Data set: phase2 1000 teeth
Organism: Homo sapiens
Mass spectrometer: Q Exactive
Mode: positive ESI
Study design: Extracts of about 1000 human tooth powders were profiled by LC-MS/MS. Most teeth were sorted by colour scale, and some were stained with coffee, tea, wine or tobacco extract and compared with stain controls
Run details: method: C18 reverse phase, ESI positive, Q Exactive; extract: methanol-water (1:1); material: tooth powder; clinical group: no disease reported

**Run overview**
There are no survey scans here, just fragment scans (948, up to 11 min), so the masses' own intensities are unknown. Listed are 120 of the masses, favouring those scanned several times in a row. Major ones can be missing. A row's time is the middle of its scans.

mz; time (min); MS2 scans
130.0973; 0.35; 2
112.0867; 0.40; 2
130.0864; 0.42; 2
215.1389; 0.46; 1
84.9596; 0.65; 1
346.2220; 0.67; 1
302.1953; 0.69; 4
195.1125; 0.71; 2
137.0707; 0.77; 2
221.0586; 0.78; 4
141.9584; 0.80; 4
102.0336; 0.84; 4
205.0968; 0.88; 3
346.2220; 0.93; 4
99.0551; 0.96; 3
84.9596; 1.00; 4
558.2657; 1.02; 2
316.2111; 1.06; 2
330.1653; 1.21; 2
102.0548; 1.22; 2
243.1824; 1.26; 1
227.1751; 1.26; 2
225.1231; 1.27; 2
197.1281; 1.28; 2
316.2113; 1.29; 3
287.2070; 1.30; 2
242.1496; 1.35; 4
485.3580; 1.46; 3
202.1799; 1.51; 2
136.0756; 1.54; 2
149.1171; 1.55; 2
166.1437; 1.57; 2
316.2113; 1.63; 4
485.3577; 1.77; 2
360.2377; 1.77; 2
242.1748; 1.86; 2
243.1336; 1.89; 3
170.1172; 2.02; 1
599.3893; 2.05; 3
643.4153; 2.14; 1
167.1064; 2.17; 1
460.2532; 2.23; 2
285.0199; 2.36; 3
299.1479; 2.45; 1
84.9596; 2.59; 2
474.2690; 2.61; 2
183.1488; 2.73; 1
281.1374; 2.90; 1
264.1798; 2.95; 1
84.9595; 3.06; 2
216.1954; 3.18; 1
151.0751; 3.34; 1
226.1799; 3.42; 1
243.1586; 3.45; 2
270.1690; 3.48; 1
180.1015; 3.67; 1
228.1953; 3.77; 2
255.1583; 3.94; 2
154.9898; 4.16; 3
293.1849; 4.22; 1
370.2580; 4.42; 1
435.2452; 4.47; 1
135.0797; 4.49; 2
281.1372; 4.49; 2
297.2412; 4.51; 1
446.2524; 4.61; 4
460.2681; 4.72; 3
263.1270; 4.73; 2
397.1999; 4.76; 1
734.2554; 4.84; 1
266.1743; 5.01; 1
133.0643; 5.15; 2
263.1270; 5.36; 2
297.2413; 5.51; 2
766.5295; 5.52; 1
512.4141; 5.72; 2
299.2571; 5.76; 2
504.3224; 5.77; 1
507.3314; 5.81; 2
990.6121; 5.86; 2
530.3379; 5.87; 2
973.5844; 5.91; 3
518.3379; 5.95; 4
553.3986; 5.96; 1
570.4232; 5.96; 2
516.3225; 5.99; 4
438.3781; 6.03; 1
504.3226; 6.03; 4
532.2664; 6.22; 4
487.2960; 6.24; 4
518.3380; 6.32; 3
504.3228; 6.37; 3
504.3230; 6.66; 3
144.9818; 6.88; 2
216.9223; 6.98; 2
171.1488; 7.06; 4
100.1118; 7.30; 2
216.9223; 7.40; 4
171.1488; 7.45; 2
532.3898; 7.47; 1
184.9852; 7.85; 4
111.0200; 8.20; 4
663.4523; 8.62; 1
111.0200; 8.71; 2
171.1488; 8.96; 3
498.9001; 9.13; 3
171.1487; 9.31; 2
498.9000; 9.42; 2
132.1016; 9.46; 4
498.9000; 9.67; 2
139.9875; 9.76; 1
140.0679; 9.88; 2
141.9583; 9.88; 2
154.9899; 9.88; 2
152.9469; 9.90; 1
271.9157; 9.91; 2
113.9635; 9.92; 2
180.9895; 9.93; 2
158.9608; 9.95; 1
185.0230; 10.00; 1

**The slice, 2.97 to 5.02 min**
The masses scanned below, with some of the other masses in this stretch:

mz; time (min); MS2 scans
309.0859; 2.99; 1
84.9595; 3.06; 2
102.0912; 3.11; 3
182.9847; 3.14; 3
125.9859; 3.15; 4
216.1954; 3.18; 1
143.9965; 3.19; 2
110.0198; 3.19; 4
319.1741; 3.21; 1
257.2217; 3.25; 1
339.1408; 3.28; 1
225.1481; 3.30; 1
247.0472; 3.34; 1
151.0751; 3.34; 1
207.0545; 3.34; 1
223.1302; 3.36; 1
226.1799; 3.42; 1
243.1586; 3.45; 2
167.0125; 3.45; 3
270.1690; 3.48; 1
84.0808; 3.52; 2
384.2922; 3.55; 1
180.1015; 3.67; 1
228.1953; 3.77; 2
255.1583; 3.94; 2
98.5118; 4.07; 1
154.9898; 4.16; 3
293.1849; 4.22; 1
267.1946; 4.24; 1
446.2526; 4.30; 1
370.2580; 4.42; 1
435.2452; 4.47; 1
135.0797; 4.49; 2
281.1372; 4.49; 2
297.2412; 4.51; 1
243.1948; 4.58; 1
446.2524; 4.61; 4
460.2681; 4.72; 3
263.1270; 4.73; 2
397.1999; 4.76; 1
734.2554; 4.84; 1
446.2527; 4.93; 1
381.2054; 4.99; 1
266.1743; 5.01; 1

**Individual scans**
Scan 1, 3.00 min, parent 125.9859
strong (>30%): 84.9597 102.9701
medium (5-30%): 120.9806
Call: Reads as calcium adduct ion (CaC3H4NO2+).

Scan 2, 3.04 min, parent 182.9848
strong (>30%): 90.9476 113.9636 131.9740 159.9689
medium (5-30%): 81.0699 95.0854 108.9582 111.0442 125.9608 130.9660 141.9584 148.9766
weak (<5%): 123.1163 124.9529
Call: Likely inorganic or metal-containing ion.

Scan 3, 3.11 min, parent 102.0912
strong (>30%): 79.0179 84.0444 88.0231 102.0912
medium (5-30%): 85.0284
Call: Ion formula probably C5H12NO+. Much of the strong signal is not assigned to this ion.

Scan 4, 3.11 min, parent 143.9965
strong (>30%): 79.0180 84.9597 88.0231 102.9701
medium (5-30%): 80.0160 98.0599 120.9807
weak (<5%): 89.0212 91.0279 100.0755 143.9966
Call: Reads as calcium adduct ion (CaC3H6NO3+).

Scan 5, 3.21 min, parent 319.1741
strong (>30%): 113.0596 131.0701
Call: Ion formula probably C15H27O7+.
Peaks: m/z 131.0701 C6H11O3+; m/z 113.0596 C6H9O2+

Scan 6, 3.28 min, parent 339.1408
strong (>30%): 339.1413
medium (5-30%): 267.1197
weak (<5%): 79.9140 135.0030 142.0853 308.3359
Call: Ion formula probably C15H24NaO7+. This ion alone may not settle the call.
Peaks: m/z 339.1413 C15H24NaO7+ (precursor); m/z 267.1197 C12H20NaO5+ loss of C3H4O2

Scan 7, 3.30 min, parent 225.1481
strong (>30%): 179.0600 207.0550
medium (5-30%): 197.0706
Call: Composition C13H21O3+; not identified further. A better scan would help confirm this.

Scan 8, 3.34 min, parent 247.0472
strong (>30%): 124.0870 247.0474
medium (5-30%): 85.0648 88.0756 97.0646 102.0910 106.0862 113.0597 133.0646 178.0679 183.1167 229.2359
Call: Composition C13H8N2NaO2+; not identified further. This ion alone may not settle the call.

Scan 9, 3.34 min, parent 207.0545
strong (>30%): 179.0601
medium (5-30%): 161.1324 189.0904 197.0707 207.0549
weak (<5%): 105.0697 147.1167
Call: Likely phenazine-1-carboxylic acid, O=C(O)c1cccc2nc3ccccc3nc12 (C13H8N2O2, [M+H-H2O]+). A better scan would help confirm this.
Candidates for C13H8N2O2 [M+H-H2O]+, with the chance of each: 0.81 phenazine-1-carboxylic acid, O=C(O)c1cccc2nc3ccccc3nc12; 0.19 none of these
Peaks: m/z 207.0549 C13H7N2O+ (precursor); m/z 179.0601 C12H7N2+ loss of CO

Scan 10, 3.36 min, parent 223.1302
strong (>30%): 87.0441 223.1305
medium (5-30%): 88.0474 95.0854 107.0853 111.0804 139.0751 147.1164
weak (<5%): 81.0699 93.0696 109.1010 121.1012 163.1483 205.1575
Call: Likely formula C11H20O3 ([M+Na]+, ion C11H20NaO3+). This ion alone may not settle the call.
Peaks: m/z 223.1305 C11H20NaO3+ (precursor); m/z 147.1164 C11H15+; m/z 139.0751 C8H11O2+; m/z 121.1012 C9H13+; m/z 111.0804 C7H11O+; m/z 109.1010 C8H13+; m/z 107.0853 C8H11+; m/z 95.0854 C7H11+; m/z 93.0696 C7H9+; m/z 87.0441 C4H7O2+; m/z 81.0699 C6H9+

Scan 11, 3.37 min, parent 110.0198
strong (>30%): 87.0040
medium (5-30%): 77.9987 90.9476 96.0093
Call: Likely inorganic or metal-containing ion.

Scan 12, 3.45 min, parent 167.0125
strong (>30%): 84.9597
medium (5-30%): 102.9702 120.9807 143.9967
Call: Likely inorganic or metal-containing ion.

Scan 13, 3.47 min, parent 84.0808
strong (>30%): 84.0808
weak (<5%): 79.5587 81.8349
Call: Ion formula probably C5H10N+. A better scan would help confirm this.

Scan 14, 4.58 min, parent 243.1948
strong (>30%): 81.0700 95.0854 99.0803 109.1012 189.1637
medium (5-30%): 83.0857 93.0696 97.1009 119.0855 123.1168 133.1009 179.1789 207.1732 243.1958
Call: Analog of FA 18:2;O; mass difference -54.0470, -C4H6. That gives C14H26O3 ([M+H]+). The link is tentative.
Peaks: m/z 243.1958 C14H27O3+ (precursor); m/z 207.1732 C14H23O+ loss of 2 H2O; m/z 189.1637 C14H21+ loss of 3 H2O; m/z 119.0855 C9H11+; m/z 109.1012 C8H13+; m/z 99.0803 C6H11O+; m/z 97.1009 C7H13+; m/z 95.0854 C7H11+; m/z 93.0696 C7H9+; m/z 81.0700 C6H9+

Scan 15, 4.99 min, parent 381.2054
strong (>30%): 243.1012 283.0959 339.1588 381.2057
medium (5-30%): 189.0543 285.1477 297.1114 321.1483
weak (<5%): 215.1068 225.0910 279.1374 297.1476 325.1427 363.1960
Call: Composition C24H29O4+; not identified further.
Peaks: m/z 381.2057 C24H29O4+ (precursor); m/z 339.1588 C21H23O4+ loss of C3H6; m/z 325.1427 C20H21O4+ loss of C4H8; m/z 321.1483 C21H21O3+ loss of C3H8O; m/z 297.1476 C19H21O3+ loss of C5H8O; m/z 297.1114 C18H17O4+ loss of C6H12; m/z 285.1477 C18H21O3+ loss of C6H8O; m/z 283.0959 C17H15O4+ loss of C7H14; m/z 243.1012 C15H15O3+; m/z 225.0910 C15H13O2+; m/z 215.1068 C14H15O2+; m/z 189.0543 C11H9O3+

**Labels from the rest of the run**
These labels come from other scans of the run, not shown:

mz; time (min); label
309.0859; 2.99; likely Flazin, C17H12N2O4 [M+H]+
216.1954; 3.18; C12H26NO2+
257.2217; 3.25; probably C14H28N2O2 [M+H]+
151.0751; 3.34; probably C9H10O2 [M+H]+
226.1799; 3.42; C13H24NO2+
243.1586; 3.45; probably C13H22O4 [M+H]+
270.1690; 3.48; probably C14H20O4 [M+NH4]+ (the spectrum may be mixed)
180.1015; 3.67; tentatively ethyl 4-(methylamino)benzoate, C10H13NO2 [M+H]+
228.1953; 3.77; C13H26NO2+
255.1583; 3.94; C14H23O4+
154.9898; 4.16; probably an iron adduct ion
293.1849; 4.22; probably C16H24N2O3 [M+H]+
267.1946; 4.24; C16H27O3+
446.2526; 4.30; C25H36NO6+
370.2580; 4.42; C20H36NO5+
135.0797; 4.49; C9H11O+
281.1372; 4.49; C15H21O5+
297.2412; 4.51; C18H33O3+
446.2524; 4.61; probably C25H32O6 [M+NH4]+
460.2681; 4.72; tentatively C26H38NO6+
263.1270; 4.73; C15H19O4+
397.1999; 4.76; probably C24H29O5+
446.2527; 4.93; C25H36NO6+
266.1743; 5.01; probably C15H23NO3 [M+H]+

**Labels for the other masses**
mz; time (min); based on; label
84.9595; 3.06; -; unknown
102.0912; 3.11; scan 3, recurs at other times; tentatively C5H12NO+ (the spectrum may be mixed) (perhaps background, or a peak's tail)
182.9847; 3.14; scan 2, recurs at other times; probably an inorganic or metal-containing ion (perhaps background, or a peak's tail)
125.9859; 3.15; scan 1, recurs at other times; probably a calcium adduct ion (perhaps background, or a peak's tail)
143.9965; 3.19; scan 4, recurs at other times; probably a calcium adduct ion (perhaps background, or a peak's tail)
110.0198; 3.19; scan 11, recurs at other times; probably an inorganic or metal-containing ion (perhaps background, or a peak's tail)
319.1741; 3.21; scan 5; tentatively C15H27O7+
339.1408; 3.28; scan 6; tentatively C15H24NaO7+
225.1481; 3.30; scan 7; probably C13H21O3+
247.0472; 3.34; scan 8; probably C13H8N2NaO2+
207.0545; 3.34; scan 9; likely phenazine-1-carboxylic acid, C13H8N2O2 [M+H-H2O]+
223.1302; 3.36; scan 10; probably C11H20O3 [M+Na]+
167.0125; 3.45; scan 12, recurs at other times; probably an inorganic or metal-containing ion (perhaps background, or a peak's tail)
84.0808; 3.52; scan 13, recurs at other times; tentatively C5H10N+ (perhaps background, or a peak's tail)
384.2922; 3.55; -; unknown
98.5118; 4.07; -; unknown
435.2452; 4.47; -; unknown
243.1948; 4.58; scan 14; probably C14H26O3 [M+H]+
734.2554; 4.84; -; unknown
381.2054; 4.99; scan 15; C24H29O4+